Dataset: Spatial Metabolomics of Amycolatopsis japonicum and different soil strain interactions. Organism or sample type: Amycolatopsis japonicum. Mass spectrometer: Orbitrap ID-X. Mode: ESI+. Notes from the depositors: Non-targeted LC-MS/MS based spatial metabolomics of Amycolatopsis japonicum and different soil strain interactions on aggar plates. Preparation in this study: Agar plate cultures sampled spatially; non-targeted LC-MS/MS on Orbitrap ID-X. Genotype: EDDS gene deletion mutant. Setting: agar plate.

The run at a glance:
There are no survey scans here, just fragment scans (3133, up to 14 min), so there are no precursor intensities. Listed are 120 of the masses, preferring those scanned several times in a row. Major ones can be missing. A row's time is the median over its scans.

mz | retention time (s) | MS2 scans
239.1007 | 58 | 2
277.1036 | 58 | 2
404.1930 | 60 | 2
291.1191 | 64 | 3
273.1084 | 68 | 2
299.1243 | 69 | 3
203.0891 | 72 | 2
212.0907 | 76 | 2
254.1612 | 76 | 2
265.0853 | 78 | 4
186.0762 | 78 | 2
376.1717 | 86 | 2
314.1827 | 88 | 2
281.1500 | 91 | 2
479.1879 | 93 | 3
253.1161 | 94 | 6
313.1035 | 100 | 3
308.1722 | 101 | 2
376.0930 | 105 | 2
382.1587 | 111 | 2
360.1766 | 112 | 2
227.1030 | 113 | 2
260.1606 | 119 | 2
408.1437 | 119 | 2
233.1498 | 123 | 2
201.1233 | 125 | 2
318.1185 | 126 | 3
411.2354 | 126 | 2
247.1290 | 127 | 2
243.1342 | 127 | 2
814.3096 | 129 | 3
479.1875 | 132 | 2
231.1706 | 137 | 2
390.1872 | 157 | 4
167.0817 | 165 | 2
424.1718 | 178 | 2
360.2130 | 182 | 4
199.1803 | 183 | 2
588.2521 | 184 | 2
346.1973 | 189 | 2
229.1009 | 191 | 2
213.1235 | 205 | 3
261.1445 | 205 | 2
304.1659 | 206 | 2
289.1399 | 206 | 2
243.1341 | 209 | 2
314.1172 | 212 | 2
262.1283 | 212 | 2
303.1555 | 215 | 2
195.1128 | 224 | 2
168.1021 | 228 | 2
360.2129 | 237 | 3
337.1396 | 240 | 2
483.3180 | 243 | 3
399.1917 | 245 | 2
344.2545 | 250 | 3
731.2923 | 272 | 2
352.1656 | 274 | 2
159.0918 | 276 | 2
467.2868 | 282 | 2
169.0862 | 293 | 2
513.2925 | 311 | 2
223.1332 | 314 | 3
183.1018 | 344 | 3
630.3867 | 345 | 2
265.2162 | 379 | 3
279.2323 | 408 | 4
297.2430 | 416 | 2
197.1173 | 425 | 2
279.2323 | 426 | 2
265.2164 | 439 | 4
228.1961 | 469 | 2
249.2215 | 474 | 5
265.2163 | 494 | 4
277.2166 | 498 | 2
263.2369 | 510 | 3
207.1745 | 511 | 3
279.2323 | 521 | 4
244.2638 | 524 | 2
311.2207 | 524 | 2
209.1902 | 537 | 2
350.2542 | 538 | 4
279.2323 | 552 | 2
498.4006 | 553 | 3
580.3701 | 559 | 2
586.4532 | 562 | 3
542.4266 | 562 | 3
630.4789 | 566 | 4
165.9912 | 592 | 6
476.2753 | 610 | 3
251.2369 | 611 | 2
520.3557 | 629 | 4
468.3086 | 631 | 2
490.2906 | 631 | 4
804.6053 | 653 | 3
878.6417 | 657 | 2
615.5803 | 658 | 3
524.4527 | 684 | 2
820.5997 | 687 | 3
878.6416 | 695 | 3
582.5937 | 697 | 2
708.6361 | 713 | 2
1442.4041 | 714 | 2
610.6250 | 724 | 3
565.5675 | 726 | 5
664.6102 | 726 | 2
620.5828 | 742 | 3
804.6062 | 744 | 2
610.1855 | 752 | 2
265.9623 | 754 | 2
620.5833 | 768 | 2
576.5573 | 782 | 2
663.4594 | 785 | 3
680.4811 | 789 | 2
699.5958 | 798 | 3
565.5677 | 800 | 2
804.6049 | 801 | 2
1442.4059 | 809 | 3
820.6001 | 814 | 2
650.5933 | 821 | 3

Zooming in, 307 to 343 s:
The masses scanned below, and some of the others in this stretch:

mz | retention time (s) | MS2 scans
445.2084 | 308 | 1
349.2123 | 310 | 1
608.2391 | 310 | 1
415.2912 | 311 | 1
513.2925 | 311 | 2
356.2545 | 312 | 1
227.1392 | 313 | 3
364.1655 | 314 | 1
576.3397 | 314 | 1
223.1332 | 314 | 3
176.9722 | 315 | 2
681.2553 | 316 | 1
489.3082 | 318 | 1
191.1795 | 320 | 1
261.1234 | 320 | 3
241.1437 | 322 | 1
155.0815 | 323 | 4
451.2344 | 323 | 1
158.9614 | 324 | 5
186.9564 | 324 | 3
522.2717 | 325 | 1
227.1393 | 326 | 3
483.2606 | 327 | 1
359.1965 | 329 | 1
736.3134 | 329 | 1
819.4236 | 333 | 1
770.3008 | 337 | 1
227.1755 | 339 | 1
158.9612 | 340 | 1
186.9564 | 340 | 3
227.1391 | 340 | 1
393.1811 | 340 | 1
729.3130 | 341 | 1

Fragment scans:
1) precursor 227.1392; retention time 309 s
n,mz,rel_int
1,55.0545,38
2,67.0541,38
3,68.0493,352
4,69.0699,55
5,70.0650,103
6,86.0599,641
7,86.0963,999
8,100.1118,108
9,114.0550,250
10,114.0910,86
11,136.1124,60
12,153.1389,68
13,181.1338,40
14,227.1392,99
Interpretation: C11H18N2O3, [M+H]+: cyclo(L-Leu-L-4-Hyp) or an isomer (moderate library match). CC(C)CC1NC(=O)C2CC(O)CN2C1=O. Class: Organic acids and derivatives > Carboxylic acids and derivatives.
Fragment ions: 227.1392 C11H19N2O3+ (precursor) | 181.1338 C10H17N2O+ (loss of CH2O2) | 153.1389 C9H17N2+ (loss of C2H2O3) | 136.1124 C9H14N+ (loss of C2H5NO3) | 114.0910 C6H12NO+ (loss of C5H7NO2) | 114.0550 C5H8NO2+ (loss of C6H11NO) | 86.0963 C5H12N+ (loss of C6H7NO3) | 86.0599 C4H8NO+ (loss of C7H11NO2) | 68.0493 C4H6N+ (loss of C7H13NO3)

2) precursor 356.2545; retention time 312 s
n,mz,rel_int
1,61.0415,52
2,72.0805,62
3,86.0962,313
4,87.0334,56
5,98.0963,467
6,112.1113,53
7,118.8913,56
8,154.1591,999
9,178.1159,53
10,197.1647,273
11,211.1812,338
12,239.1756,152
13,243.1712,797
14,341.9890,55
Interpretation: C18H34N3O4+; most likely C18H33N3O4 as [M+H]+. No structure assigned. Confidence 0.79. Likely class: Carboxylic acids and derivatives.
Fragment ions: 239.1756 C13H23N2O2+ (loss of C5H11NO2) | 211.1812 C12H23N2O+ (loss of C6H11NO3) | 197.1647 C11H21N2O+ (loss of C7H13NO3) | 154.1591 C10H20N+ | 112.1113 C7H14N+ | 98.0963 C6H12N+ | 86.0962 C5H12N+ | 72.0805 C4H10N+

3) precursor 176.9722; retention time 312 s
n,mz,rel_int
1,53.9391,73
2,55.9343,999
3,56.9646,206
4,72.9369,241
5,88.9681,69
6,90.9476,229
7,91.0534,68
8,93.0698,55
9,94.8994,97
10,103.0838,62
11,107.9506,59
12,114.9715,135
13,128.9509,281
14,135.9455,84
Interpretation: Reads as inorganic or metal-containing ion. Confidence 0.80.

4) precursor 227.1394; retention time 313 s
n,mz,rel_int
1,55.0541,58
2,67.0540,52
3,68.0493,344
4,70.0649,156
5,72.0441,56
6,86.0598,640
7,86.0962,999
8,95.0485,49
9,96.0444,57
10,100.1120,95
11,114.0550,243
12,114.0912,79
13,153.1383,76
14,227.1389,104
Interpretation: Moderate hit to cyclo(L-Leu-L-4-Hyp), CC(C)CC1NC(=O)C2CC(O)CN2C1=O; C11H18N2O3 as [M+H]+. The formula is firmer than the structure. Belongs to Organic acids and derivatives > Carboxylic acids and derivatives.
Fragment ions: 227.1389 C11H19N2O3+ (precursor) | 153.1383 C9H17N2+ (loss of C2H2O3) | 114.0912 C6H12NO+ (loss of C5H7NO2) | 114.0550 C5H8NO2+ (loss of C6H11NO) | 86.0962 C5H12N+ (loss of C6H7NO3) | 86.0598 C4H8NO+ (loss of C7H11NO2) | 68.0493 C4H6N+ (loss of C7H13NO3)

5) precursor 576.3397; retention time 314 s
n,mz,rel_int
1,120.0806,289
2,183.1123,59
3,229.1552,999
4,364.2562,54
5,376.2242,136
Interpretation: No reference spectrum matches. No confident formula. By mass alone: 120.0806 C8H10N+. Possible markers: 120.0806 (phenylalanine immonium).

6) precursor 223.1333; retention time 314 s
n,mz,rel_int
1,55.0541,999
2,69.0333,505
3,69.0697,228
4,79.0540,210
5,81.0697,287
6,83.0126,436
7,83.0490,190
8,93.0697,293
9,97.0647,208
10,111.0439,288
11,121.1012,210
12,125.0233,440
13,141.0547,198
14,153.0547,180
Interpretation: Composition C13H19O3+; not identified further. Confidence 1.00.
Fragment ions: 153.0547 C8H9O3+ (loss of C5H10) | 141.0547 C7H9O3+ (loss of C6H10) | 125.0233 C6H5O3+ (loss of C7H14) | 121.1012 C9H13+ (loss of C4H6O3) | 111.0439 C6H7O2+ (loss of C7H12O) | 97.0647 C6H9O+ (loss of C7H10O2) | 93.0697 C7H9+ (loss of C6H10O3) | 83.0490 C5H7O+ (loss of C8H12O2) | 83.0126 C4H3O2+ (loss of C9H16O) | 81.0697 C6H9+ (loss of C7H10O3) | 79.0540 C6H7+ (loss of C7H12O3) | 69.0697 C5H9+ (loss of C8H10O3) | 69.0333 C4H5O+ (loss of C9H14O2) | 55.0541 C4H7+ (loss of C9H12O3)

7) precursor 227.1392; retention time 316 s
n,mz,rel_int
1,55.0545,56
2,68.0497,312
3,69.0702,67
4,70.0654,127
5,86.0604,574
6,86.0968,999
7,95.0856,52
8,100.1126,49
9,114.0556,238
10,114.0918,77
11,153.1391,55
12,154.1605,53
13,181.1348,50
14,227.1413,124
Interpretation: C11H18N2O3, [M+H]+: cyclo(L-Leu-L-4-Hyp) or an isomer (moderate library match). CC(C)CC1NC(=O)C2CC(O)CN2C1=O. Class: Carboxylic acids and derivatives.
Fragment ions: 227.1413 C11H19N2O3+ (precursor) | 153.1391 C9H17N2+ (loss of C2H2O3) | 114.0918 C6H12NO+ (loss of C5H7NO2) | 114.0556 C5H8NO2+ (loss of C6H11NO) | 86.0968 C5H12N+ (loss of C6H7NO3) | 86.0604 C4H8NO+ (loss of C7H11NO2) | 70.0654 C4H8N+ (loss of C7H11NO3) | 69.0702 C5H9+ (loss of C6H10N2O3) | 68.0497 C4H6N+ (loss of C7H13NO3)

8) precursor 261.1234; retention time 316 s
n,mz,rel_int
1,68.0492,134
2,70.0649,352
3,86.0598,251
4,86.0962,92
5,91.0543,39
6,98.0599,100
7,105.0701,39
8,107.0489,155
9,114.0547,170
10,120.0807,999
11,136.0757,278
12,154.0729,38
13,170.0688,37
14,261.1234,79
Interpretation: Composition C14H17N2O3+; not identified further. Confidence 1.00. Likely class: Carboxylic acids and derivatives.
Fragment ions: 261.1234 C14H17N2O3+ (precursor) | 136.0757 C8H10NO+ (loss of C6H7NO2) | 120.0807 C8H10N+ (loss of C6H7NO3) | 114.0547 C5H8NO2+ (loss of C9H9NO) | 107.0489 C7H7O+ (loss of C7H10N2O2) | 98.0599 C5H8NO+ (loss of C9H9NO2) | 86.0962 C5H12N+ (loss of C9H5NO3) | 86.0598 C4H8NO+ (loss of C10H9NO2) | 70.0649 C4H8N+ (loss of C10H9NO3) | 68.0492 C4H6N+ (loss of C10H11NO3)

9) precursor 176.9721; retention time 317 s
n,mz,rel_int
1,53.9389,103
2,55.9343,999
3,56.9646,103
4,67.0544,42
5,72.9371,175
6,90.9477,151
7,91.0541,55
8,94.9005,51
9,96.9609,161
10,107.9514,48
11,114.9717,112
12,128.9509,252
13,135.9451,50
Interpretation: Reads as inorganic or metal-containing ion. Confidence 0.80.

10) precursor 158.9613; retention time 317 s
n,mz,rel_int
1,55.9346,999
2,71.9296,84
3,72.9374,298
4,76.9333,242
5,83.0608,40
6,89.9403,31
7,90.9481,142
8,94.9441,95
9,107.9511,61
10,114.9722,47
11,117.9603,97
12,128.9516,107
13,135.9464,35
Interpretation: Reads as salt cluster ion. Confidence 0.80.

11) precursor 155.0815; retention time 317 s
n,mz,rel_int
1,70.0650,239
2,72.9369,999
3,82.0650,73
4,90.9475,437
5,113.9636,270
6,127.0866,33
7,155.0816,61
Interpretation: Ion formula probably C7H11N2O2+. Some main peaks are unassigned, so the spectrum may be mixed.

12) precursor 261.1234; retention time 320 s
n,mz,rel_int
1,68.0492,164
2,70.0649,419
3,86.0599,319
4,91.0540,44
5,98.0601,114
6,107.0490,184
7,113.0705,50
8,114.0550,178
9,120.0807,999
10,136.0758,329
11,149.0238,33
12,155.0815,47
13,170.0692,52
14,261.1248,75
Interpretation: Composition C14H17N2O3+; not identified further. Confidence 1.00. Likely class: Carboxylic acids and derivatives.
Fragment ions: 261.1248 C14H17N2O3+ (precursor) | 155.0815 C7H11N2O2+ (loss of C7H6O) | 136.0758 C8H10NO+ (loss of C6H7NO2) | 120.0807 C8H10N+ (loss of C6H7NO3) | 114.0550 C5H8NO2+ (loss of C9H9NO) | 113.0705 C5H9N2O+ (loss of C9H8O2) | 107.0490 C7H7O+ (loss of C7H10N2O2) | 98.0601 C5H8NO+ (loss of C9H9NO2) | 91.0540 C7H7+ (loss of C7H10N2O3) | 86.0599 C4H8NO+ (loss of C10H9NO2) | 70.0649 C4H8N+ (loss of C10H9NO3) | 68.0492 C4H6N+ (loss of C10H11NO3)

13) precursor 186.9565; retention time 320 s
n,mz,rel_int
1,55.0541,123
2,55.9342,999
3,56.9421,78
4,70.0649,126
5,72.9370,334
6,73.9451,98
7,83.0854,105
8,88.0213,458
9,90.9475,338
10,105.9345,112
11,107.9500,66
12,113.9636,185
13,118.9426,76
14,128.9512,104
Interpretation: Reads as inorganic or metal-containing ion. Confidence 0.80.

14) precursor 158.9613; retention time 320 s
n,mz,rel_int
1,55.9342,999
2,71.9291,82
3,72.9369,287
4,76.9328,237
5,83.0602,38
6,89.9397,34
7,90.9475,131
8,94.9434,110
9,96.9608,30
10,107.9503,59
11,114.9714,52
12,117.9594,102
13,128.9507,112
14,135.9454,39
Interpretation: Reads as salt cluster ion. Confidence 0.80.

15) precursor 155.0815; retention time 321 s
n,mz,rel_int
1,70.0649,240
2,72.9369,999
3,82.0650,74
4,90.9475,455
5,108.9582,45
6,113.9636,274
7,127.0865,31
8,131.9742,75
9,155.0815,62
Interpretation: Ion formula probably C7H11N2O2+. Some main peaks are unassigned, so the spectrum may be mixed.

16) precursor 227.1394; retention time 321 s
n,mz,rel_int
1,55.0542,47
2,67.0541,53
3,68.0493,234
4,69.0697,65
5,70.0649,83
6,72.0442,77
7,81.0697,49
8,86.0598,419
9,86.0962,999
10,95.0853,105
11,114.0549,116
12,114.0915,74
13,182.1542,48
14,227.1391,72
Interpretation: Level 3: C11H18N2O3 | [M+H]+ | cyclo(L-Leu-L-4-Hyp) or isomer | CC(C)CC1NC(=O)C2CC(O)CN2C1=O. (Organic acids and derivatives > Carboxylic acids and derivatives).
Fragment ions: 227.1391 C11H19N2O3+ (precursor) | 114.0915 C6H12NO+ (loss of C5H7NO2) | 114.0549 C5H8NO2+ (loss of C6H11NO) | 86.0962 C5H12N+ (loss of C6H7NO3) | 86.0598 C4H8NO+ (loss of C7H11NO2) | 81.0697 C6H9+ (loss of C5H10N2O3) | 72.0442 C3H6NO+ (loss of C8H13NO2) | 70.0649 C4H8N+ (loss of C7H11NO3) | 69.0697 C5H9+ (loss of C6H10N2O3) | 68.0493 C4H6N+ (loss of C7H13NO3) | 67.0541 C5H7+ (loss of C6H12N2O3)

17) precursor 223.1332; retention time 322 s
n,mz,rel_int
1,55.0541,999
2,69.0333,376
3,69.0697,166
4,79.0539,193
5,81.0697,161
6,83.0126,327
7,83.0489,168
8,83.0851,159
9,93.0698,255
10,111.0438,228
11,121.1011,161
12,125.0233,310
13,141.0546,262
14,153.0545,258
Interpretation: Composition C13H19O3+; not identified further. Confidence 1.00.
Fragment ions: 153.0545 C8H9O3+ (loss of C5H10) | 141.0546 C7H9O3+ (loss of C6H10) | 125.0233 C6H5O3+ (loss of C7H14) | 121.1011 C9H13+ (loss of C4H6O3) | 111.0438 C6H7O2+ (loss of C7H12O) | 93.0698 C7H9+ (loss of C6H10O3) | 83.0851 C6H11+ (loss of C7H8O3) | 83.0489 C5H7O+ (loss of C8H12O2) | 83.0126 C4H3O2+ (loss of C9H16O) | 81.0697 C6H9+ (loss of C7H10O3) | 79.0539 C6H7+ (loss of C7H12O3) | 69.0697 C5H9+ (loss of C8H10O3) | 69.0333 C4H5O+ (loss of C9H14O2) | 55.0541 C4H7+ (loss of C9H12O3)

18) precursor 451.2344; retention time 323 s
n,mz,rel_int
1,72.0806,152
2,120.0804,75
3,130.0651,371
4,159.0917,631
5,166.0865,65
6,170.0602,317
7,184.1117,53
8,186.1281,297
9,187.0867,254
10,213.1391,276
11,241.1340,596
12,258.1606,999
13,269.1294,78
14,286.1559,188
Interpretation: Tentatively CC(C)C(NC(=O)C(N)Cc1c[nH]c2ccccc12)C(=O)NC(Cc1ccccc1)C(=O)O or a related isomer (C25H30N4O4, [M+H]+). Confidence 0.68. Likely class: Polypeptides.
Fragment ions: 286.1559 C18H22O3+• | 258.1606 C15H20N3O+ (loss of C10H11NO3) | 241.1340 C15H17N2O+ | 213.1391 C14H17N2+ | 187.0867 C11H11N2O+ | 186.1281 C13H16N+ | 184.1117 C13H14N+ | 170.0602 C11H8NO+ | 166.0865 C9H12NO2+ | 159.0917 C10H11N2+ | 130.0651 C9H8N+ | 120.0804 C8H10N+ | 72.0806 C4H10N+

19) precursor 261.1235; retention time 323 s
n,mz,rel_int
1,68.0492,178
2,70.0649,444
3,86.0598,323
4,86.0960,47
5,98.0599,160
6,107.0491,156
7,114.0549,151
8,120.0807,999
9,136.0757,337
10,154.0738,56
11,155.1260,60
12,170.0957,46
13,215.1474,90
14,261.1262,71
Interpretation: Composition C14H17N2O3+; not identified further. Confidence 1.00. Likely class: Carboxylic acids and derivatives.
Fragment ions: 261.1262 C14H17N2O3+ (precursor) | 170.0957 C12H12N+ (loss of C2H5NO3) | 136.0757 C8H10NO+ (loss of C6H7NO2) | 120.0807 C8H10N+ (loss of C6H7NO3) | 114.0549 C5H8NO2+ (loss of C9H9NO) | 107.0491 C7H7O+ (loss of C7H10N2O2) | 98.0599 C5H8NO+ (loss of C9H9NO2) | 86.0960 C5H12N+ (loss of C9H5NO3) | 86.0598 C4H8NO+ (loss of C10H9NO2) | 70.0649 C4H8N+ (loss of C10H9NO3) | 68.0492 C4H6N+ (loss of C10H11NO3)

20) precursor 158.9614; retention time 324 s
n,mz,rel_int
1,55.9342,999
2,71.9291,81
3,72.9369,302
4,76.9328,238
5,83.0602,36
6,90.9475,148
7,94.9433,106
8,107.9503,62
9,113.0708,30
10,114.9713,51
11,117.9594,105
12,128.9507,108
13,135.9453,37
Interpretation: Reads as salt cluster ion. Confidence 0.80.

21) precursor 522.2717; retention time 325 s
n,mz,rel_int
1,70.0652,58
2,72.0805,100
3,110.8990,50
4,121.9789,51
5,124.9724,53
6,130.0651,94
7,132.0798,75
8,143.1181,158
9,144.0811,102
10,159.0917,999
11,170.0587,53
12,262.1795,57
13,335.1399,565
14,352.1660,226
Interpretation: C28H36N5O5+; most likely C28H35N5O5 as [M+H]+. No structure assigned. Confidence 0.97. Likely class: Polypeptides.
Possible structures for C28H35N5O5 [M+H]+ (probability): CC(C)CC(N)C(=O)NCC(=O)NC(Cc1c[nH]c2ccccc12)C(=O)NC(Cc1ccccc1)C(=O)O (in silico), p=0.15 | not listed, p=0.85
Fragment ions: 352.1660 C20H22N3O3+ (loss of C8H14N2O2) | 335.1399 C20H19N2O3+ (loss of C8H17N3O2) | 262.1795 C16H24NO2+ | 159.0917 C10H11N2+ | 144.0811 C10H10N+ | 143.1181 C7H15N2O+ | 132.0798 C9H10N+ | 130.0651 C9H8N+ | 72.0805 C4H10N+ | 70.0652 C4H8N+

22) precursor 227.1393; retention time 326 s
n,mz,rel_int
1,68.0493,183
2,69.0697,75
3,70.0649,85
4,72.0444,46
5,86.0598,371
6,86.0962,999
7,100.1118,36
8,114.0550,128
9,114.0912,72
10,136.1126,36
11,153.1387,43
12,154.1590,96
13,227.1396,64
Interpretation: C11H18N2O3, [M+H]+: cyclo(L-Leu-L-4-Hyp) or an isomer (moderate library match). CC(C)CC1NC(=O)C2CC(O)CN2C1=O. Belongs to Organic acids and derivatives / Carboxylic acids and derivatives.
Fragment ions: 227.1396 C11H19N2O3+ (precursor) | 153.1387 C9H17N2+ (loss of C2H2O3) | 136.1126 C9H14N+ (loss of C2H5NO3) | 114.0912 C6H12NO+ (loss of C5H7NO2) | 114.0550 C5H8NO2+ (loss of C6H11NO) | 86.0962 C5H12N+ (loss of C6H7NO3) | 86.0598 C4H8NO+ (loss of C7H11NO2) | 68.0493 C4H6N+ (loss of C7H13NO3)

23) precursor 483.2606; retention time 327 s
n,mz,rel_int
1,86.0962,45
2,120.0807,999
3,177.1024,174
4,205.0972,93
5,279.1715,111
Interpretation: C26H35N4O5+; most likely C26H34N4O5 as [M+H]+. No structure assigned. Confidence 1.00. Likely class: Polypeptides.
Fragment ions: 205.0972 C11H13N2O2+ | 177.1024 C10H13N2O+ | 120.0807 C8H10N+ | 86.0962 C5H12N+

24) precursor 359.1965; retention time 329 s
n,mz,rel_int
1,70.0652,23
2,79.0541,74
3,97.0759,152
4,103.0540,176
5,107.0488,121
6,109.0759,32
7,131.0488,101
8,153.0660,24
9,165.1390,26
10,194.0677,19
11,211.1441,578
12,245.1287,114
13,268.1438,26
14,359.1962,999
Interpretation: Composition C20H27N2O4+; not identified further. Confidence 0.99.
Fragment ions: 359.1962 C20H27N2O4+ (precursor) | 245.1287 C14H17N2O2+ (loss of C6H10O2) | 211.1441 C11H19N2O2+ (loss of C9H8O2) | 165.1390 C10H17N2+ (loss of C10H10O4) | 153.0660 C7H9N2O2+ | 131.0488 C9H7O+ | 109.0759 C6H9N2+ | 107.0488 C7H7O+ | 103.0540 C8H7+ | 97.0759 C5H9N2+ | 79.0541 C6H7+

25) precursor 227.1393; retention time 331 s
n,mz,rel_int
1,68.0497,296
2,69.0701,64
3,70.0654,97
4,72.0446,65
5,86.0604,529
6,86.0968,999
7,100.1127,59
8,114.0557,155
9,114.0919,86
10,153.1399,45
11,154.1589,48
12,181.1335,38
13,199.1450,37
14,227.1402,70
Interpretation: Formula C11H18N2O3, ion [M+H]+. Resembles cyclo(L-Leu-L-4-Hyp) (CC(C)CC1NC(=O)C2CC(O)CN2C1=O) but not peak for peak; possibly an isomer. Compound class: Carboxylic acids and derivatives.
Fragment ions: 227.1402 C11H19N2O3+ (precursor) | 181.1335 C10H17N2O+ (loss of CH2O2) | 114.0919 C6H12NO+ (loss of C5H7NO2) | 114.0557 C5H8NO2+ (loss of C6H11NO) | 86.0968 C5H12N+ (loss of C6H7NO3) | 86.0604 C4H8NO+ (loss of C7H11NO2) | 68.0497 C4H6N+ (loss of C7H13NO3)

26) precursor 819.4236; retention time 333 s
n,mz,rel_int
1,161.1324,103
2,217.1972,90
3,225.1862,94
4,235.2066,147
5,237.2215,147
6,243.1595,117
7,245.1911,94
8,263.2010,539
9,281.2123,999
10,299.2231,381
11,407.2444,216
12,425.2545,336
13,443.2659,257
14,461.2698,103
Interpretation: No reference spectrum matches. No confident formula. By mass alone: 161.1324 C12H17+.

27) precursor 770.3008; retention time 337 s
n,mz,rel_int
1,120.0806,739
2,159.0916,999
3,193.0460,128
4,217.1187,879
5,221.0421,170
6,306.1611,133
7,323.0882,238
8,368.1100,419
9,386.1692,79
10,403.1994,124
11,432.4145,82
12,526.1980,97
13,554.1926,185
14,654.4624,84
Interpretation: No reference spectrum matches. No confident formula. By mass alone: 159.0916 C10H11N2+, 120.0806 C8H10N+. Possible markers: 159.0916 (tryptophan immonium), 120.0806 (phenylalanine immonium).

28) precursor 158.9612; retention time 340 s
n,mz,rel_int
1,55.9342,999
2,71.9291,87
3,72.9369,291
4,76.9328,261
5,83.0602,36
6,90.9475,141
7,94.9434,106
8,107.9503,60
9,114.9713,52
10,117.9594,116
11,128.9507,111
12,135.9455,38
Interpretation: Reads as inorganic or metal-containing ion. Confidence 0.80.

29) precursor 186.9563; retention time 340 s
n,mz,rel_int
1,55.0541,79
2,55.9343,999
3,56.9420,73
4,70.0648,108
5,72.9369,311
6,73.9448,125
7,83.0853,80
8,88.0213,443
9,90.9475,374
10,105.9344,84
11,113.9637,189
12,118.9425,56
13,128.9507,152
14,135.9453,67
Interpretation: Reads as inorganic or metal-containing ion. Confidence 0.80.

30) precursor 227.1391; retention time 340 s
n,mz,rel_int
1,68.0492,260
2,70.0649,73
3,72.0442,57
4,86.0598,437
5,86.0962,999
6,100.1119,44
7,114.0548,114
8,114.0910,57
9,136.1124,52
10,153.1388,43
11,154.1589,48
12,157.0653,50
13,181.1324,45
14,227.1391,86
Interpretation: C11H18N2O3, [M+H]+: cyclo(L-Leu-L-4-Hyp) or an isomer (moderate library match). CC(C)CC1NC(=O)C2CC(O)CN2C1=O. (Carboxylic acids and derivatives).
Fragment ions: 227.1391 C11H19N2O3+ (precursor) | 181.1324 C10H17N2O+ (loss of CH2O2) | 153.1388 C9H17N2+ (loss of C2H2O3) | 136.1124 C9H14N+ (loss of C2H5NO3) | 114.0910 C6H12NO+ (loss of C5H7NO2) | 114.0548 C5H8NO2+ (loss of C6H11NO) | 86.0962 C5H12N+ (loss of C6H7NO3) | 86.0598 C4H8NO+ (loss of C7H11NO2) | 68.0492 C4H6N+ (loss of C7H13NO3)

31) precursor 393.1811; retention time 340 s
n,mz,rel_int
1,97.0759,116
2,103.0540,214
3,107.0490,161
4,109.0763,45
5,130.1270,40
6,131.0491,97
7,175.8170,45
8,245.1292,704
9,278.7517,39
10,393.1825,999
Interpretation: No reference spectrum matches. No confident formula. By mass alone: 109.0763 C6H9N2+, 107.0490 C7H7O+, 103.0540 C8H7+, 97.0759 C5H9N2+.

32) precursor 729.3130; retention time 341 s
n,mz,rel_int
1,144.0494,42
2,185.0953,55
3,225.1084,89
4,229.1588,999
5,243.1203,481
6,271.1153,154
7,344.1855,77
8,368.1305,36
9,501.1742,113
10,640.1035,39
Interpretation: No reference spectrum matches. Formula candidates: C39H45N4O10+, score 0.14.

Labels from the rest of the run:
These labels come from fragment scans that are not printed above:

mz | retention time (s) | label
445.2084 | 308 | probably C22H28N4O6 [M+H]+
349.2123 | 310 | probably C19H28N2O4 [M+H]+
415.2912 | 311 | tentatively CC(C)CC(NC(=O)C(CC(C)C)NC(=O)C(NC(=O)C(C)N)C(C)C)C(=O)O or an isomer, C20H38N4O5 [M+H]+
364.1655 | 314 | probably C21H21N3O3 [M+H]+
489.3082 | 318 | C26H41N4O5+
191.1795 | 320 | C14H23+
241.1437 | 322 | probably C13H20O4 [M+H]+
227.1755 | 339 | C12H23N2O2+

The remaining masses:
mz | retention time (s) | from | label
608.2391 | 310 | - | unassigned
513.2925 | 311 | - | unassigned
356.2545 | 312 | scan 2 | probably C18H33N3O4 [M+H]+
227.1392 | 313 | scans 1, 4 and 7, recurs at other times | tentatively cyclo(L-Leu-L-4-Hyp) or an isomer, C11H18N2O3 [M+H]+ (perhaps background, or a peak's tail)
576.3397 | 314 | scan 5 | unassigned
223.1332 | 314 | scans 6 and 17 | C13H19O3+
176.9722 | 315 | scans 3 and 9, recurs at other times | probably an inorganic or metal-containing ion (perhaps background, or a peak's tail)
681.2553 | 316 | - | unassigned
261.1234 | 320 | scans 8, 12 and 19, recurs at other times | C14H17N2O3+ (perhaps background, or a peak's tail)
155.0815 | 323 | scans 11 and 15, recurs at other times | tentatively C7H11N2O2+ (the spectrum may be mixed) (perhaps background, or a peak's tail)
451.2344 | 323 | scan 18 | tentatively CC(C)C(NC(=O)C(N)Cc1c[nH]c2ccccc12)C(=O)NC(Cc1ccccc1)C(=O)O or an isomer, C25H30N4O4 [M+H]+
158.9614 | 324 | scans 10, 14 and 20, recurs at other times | probably a salt cluster ion (perhaps background, or a peak's tail)
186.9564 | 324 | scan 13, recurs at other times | probably an inorganic or metal-containing ion (perhaps background, or a peak's tail)
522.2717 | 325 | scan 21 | probably C28H35N5O5 [M+H]+
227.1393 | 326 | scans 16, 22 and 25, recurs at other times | tentatively cyclo(L-Leu-L-4-Hyp) or an isomer, C11H18N2O3 [M+H]+ (perhaps background, or a peak's tail)
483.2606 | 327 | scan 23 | probably C26H34N4O5 [M+H]+
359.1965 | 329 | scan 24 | C20H27N2O4+
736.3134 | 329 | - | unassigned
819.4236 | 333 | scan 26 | unassigned
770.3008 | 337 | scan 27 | unassigned
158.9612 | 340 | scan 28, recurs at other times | probably an inorganic or metal-containing ion (perhaps background, or a peak's tail)
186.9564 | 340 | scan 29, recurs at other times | probably an inorganic or metal-containing ion (perhaps background, or a peak's tail)
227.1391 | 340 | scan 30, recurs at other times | tentatively cyclo(L-Leu-L-4-Hyp) or an isomer, C11H18N2O3 [M+H]+ (perhaps background, or a peak's tail)
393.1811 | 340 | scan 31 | unassigned
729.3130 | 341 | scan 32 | unassigned